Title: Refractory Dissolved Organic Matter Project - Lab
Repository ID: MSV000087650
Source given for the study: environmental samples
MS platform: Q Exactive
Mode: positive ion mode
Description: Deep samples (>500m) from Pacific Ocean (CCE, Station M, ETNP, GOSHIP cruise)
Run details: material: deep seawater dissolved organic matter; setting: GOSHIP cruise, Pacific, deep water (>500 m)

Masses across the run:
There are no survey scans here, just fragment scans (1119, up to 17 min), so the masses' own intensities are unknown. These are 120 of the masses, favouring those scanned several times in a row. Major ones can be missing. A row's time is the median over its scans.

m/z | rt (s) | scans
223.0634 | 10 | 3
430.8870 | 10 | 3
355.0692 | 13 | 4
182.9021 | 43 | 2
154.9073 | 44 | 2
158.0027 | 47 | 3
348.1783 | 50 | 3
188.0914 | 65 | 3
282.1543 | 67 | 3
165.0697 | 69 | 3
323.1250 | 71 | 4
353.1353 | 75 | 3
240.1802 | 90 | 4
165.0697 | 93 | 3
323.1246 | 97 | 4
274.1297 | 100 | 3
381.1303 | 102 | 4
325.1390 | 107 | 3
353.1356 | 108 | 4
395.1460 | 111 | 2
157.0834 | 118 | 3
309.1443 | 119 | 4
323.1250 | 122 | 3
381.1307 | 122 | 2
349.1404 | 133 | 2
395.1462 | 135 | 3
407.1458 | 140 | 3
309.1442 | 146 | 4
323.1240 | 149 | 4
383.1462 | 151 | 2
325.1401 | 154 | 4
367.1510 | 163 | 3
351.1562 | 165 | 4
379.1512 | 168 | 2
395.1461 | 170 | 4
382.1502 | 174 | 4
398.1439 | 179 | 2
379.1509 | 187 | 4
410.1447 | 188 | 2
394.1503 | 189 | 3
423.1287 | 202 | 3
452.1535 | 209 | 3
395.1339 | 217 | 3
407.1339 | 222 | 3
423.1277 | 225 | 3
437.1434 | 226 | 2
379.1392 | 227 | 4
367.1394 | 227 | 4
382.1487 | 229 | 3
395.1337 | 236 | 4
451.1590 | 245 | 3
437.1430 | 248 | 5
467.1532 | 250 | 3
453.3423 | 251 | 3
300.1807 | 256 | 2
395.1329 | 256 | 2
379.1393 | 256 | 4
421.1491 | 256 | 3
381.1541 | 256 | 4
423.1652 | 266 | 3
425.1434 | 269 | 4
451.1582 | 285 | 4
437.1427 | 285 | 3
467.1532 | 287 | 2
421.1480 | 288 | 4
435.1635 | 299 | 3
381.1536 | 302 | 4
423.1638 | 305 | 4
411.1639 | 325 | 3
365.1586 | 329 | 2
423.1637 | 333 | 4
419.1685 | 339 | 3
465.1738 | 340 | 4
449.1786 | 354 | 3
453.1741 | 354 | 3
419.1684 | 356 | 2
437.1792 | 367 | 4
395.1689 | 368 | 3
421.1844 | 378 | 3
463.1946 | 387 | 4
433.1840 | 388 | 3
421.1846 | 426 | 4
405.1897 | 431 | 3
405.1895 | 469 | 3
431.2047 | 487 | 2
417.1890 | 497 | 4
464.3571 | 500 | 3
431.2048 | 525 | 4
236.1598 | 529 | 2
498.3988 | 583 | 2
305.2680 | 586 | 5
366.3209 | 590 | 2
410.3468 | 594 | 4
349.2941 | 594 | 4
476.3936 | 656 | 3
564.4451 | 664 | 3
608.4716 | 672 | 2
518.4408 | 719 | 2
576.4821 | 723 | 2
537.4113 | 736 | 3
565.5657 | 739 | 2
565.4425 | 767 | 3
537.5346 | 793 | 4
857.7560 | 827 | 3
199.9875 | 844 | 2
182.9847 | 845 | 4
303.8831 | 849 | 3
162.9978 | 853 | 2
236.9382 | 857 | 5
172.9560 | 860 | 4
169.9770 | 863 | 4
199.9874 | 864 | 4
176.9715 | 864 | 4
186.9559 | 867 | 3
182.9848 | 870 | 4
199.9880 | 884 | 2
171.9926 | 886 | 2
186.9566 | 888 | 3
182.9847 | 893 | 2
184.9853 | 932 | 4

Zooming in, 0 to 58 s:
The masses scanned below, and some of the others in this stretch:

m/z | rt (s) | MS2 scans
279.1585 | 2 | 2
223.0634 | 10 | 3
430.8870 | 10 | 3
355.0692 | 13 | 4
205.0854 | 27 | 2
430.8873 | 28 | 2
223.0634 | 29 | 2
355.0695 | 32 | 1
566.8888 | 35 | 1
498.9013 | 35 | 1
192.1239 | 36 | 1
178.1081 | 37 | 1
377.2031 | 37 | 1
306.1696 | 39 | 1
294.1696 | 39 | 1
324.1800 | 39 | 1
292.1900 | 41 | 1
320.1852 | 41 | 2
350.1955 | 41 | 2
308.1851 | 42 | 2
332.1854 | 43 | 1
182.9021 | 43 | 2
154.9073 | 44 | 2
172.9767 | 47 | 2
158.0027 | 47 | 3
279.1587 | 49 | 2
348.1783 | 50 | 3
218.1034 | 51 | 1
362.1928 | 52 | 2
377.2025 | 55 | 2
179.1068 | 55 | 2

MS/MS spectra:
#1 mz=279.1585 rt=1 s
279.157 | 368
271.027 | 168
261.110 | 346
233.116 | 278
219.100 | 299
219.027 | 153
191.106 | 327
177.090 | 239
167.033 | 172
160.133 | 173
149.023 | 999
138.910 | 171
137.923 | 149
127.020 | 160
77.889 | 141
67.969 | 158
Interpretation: Composition C16H23O4+; not identified further. Confidence 0.94.
Ranked candidates for C16H22O4 [M+H]+: Diisobutyl phthalate, CC(C)COC(=O)c1ccccc1C(=O)OCC(C)C 14%; Octyl hydrogen phthalate, CCCCCCCCOC(=O)c1ccccc1C(=O)O 8%; 2-Methyl butyl propyl phthalate, CCCOC(=O)c1ccccc1C(=O)OCC(C)CC 8%; Dibutyl phthalate, CCCCOC(=O)c1ccccc1C(=O)OCCCC 4%; other 66%
Fragment ions: m/z 149.023 C8H5O3+; m/z 167.033 C8H7O4+; m/z 177.090 C11H13O2+; m/z 191.106 C12H15O2+ (C4H8O2 lost); m/z 219.100 C13H15O3+ (C3H8O lost); m/z 233.116 C14H17O3+ (C2H6O lost); m/z 279.157 C16H23O4+ (precursor)

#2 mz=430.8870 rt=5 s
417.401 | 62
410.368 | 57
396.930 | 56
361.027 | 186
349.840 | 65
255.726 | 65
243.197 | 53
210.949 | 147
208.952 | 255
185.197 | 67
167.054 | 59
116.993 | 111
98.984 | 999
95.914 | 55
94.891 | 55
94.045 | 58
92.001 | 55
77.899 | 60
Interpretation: Likely inorganic or metal-containing ion. Confidence 0.80.

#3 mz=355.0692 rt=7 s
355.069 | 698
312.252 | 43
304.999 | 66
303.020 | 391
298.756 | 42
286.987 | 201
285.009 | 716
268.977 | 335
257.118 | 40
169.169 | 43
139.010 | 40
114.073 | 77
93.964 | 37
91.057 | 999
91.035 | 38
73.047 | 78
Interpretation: Likely siloxane background ion. This scan alone may not settle the call. Confidence 0.93.

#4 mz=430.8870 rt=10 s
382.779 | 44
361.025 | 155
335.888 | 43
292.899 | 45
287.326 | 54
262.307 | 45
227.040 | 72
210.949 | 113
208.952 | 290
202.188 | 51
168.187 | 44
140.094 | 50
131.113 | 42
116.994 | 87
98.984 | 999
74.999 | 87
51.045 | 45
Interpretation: Likely inorganic or metal-containing ion. Confidence 0.80.

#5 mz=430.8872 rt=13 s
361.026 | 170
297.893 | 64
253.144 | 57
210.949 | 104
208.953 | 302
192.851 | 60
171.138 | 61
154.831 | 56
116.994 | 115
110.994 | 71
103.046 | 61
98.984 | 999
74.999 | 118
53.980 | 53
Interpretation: Likely inorganic or metal-containing ion. Confidence 0.80.

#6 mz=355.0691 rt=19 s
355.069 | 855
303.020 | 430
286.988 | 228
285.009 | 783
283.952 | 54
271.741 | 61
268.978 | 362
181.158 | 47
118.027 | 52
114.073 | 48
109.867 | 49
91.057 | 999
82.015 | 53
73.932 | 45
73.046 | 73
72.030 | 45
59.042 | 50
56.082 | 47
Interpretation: Likely siloxane background ion. This scan alone may not settle the call. Confidence 0.93.

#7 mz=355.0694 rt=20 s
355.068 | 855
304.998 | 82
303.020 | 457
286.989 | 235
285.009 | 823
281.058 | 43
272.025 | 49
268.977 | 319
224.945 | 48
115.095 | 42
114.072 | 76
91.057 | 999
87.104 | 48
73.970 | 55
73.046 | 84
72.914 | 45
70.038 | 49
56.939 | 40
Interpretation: Likely siloxane background ion. This scan alone may not settle the call. Confidence 0.93.

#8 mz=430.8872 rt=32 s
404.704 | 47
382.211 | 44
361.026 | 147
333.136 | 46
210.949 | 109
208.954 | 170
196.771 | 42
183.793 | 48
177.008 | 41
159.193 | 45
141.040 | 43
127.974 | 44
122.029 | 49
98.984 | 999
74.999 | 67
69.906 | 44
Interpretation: Likely inorganic or metal-containing ion. Confidence 0.80.

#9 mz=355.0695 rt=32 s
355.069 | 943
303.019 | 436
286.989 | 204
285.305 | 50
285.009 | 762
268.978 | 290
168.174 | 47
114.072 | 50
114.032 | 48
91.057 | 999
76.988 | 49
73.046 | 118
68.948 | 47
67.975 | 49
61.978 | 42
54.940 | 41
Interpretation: Likely siloxane background ion. Confidence 0.95.

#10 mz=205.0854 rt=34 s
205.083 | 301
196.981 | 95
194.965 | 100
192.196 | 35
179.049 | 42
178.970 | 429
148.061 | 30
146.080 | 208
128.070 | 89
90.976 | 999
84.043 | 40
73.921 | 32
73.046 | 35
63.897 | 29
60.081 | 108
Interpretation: Composition C12H13O3+; not identified further. This scan alone may not settle the call.

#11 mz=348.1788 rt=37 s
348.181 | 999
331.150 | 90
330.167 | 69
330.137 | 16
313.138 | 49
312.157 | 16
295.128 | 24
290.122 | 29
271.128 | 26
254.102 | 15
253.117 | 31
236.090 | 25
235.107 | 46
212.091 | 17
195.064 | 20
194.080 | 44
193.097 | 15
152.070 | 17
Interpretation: Losses from the precursor: H2O to 330.167, 2 H2O to 312.157. Small ions: 152.070 C8H10NO2+.

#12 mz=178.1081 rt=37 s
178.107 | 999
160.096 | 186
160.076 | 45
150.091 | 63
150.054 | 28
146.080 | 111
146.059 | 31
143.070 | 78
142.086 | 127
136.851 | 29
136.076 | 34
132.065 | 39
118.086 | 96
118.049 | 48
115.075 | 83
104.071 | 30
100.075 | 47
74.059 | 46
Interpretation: Best ion formula, uncertain: C8H12N5+.

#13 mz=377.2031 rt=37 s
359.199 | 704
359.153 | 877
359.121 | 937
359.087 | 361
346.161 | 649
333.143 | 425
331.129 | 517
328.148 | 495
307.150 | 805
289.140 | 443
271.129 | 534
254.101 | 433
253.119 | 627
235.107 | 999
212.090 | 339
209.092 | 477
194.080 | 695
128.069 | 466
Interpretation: Losses from the precursor: CH5N to 346.161.

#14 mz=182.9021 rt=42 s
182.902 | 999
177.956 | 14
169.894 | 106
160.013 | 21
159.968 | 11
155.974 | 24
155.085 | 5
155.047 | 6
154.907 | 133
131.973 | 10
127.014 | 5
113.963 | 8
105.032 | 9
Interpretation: Likely inorganic or metal-containing ion. Confidence 0.80.

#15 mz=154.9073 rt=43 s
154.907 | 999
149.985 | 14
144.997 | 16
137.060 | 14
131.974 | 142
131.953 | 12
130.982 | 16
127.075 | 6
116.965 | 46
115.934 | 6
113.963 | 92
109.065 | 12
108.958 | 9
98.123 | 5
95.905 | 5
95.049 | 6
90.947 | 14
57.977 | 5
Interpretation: Likely inorganic or metal-containing ion. Confidence 0.80.

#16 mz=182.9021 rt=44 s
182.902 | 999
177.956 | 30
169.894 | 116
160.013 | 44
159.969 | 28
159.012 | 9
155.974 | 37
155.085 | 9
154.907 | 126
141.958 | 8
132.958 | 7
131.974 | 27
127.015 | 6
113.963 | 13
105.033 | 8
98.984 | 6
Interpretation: Likely inorganic or metal-containing ion. Confidence 0.80.

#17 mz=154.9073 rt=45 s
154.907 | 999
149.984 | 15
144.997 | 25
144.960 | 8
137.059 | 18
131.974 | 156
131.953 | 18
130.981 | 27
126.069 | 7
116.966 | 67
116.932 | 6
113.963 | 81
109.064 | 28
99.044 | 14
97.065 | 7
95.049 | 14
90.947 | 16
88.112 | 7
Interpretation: Likely inorganic or metal-containing ion. Confidence 0.80.

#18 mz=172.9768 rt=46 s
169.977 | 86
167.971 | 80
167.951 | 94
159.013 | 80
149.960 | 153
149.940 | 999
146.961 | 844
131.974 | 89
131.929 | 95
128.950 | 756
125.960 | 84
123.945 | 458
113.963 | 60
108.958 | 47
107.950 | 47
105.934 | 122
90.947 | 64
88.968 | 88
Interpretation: Likely inorganic or metal-containing ion. Confidence 0.80.

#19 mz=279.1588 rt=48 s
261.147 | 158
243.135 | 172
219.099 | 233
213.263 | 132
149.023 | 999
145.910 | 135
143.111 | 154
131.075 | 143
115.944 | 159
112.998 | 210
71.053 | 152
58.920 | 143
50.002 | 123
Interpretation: Best ion formula, uncertain: C16H23O4+.

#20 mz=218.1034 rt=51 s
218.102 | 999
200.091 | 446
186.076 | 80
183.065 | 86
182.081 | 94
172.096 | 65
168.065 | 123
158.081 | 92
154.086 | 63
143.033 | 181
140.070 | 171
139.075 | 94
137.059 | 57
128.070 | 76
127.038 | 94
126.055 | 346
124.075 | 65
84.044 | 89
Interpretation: Losses from the precursor: H2O + NH3 to 183.065, C2H4O2 to 158.081, CH2O2 + H2O to 154.086. Small ions: 172.096 C8H14NO3+, 158.081 C7H12NO3+, 140.070 C7H10NO2+, 139.075 C8H11O2+, 128.070 C6H10NO2+, 127.038 C6H7O3+, 126.055 C6H8NO2+, 124.075 C7H10NO+, 84.044 C4H6NO+. Often a marker: 84.044 (glutamate or glutamine fragment); isomers are possible.

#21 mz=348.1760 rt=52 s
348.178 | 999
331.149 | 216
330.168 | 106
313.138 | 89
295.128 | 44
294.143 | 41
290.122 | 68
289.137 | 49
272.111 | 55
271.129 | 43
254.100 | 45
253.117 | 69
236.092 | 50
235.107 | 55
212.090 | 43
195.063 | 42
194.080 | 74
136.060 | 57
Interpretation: Losses from the precursor: NH3 to 331.149, H2O + NH3 to 313.138, 3 H2O to 294.143.

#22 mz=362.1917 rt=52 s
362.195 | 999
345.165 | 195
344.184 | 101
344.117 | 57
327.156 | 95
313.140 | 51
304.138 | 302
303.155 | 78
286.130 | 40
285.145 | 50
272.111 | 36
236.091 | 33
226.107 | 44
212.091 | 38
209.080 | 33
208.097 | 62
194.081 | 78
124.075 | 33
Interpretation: Losses from the precursor: NH3 to 345.165. Small ions: 124.075 C7H10NO+.

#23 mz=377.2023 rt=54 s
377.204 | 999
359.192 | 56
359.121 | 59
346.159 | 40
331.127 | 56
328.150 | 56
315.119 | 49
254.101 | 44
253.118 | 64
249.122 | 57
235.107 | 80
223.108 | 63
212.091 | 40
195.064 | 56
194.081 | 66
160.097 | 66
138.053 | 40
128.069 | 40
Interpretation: Losses from the precursor: H2O to 359.192, CH5N to 346.159.

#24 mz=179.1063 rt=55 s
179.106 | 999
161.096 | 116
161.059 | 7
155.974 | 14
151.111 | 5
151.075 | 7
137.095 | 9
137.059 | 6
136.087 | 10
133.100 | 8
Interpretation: C11H15O2+; most likely C11H14O2 as [M+H]+. No structure assigned. Confidence 0.87.
Fragment ions: m/z 133.100 C10H13+ (CH2O2 lost); m/z 137.059 C8H9O2+ (C3H6 lost); m/z 137.095 C9H13O+ (C2H2O lost); m/z 151.075 C9H11O2+ (C2H4 lost); m/z 151.111 C10H15O+ (CO lost); m/z 161.096 C11H13O+ (H2O lost); m/z 179.106 C11H15O2+ (precursor)

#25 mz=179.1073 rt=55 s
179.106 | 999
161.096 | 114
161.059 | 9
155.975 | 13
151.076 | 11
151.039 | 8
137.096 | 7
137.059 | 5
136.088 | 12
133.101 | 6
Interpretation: C11H15O2+; most likely C11H14O2 as [M+H]+. No structure assigned. Confidence 0.87.
Fragment ions: m/z 133.101 C10H13+ (CH2O2 lost); m/z 136.088 C9H12O+•; m/z 137.059 C8H9O2+ (C3H6 lost); m/z 137.096 C9H13O+ (C2H2O lost); m/z 151.076 C9H11O2+ (C2H4 lost); m/z 161.096 C11H13O+ (H2O lost); m/z 179.106 C11H15O2+ (precursor)

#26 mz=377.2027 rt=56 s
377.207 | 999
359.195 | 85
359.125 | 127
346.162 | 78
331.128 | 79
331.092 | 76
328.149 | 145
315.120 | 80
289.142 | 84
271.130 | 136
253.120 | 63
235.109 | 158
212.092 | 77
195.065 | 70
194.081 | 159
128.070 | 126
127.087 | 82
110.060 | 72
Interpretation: Small ions: 128.070 C6H10NO2+, 110.060 C6H8NO+. Candidate ion formulas, none certain: C15H29N4O7+, score 0.09.

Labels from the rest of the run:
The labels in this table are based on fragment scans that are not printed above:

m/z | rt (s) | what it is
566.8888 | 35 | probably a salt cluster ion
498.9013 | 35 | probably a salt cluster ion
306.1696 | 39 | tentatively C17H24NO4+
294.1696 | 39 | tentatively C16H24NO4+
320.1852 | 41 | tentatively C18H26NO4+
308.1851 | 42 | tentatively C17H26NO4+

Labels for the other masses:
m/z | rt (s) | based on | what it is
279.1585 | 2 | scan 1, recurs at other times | C16H23O4+ (perhaps background, or a peak's tail)
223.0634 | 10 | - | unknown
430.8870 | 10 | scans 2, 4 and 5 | probably an inorganic or metal-containing ion
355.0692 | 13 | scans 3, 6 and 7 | probably a siloxane background ion
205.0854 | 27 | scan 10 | probably C12H13O3+
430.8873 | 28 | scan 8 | probably an inorganic or metal-containing ion
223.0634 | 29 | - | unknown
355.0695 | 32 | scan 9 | probably a siloxane background ion
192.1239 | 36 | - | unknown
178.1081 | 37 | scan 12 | tentatively C8H12N5+
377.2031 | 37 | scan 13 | unknown
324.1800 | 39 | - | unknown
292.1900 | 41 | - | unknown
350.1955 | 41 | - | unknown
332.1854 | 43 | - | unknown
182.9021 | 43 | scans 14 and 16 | probably an inorganic or metal-containing ion
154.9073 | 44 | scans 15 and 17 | probably an inorganic or metal-containing ion
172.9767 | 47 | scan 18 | probably an inorganic or metal-containing ion
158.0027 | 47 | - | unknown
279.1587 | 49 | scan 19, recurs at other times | tentatively C16H23O4+ (perhaps background, or a peak's tail)
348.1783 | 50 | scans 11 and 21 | unknown
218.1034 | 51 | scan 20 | unknown
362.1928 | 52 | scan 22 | unknown
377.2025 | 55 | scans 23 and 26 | unknown
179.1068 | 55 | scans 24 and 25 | probably C11H14O2 [M+H]+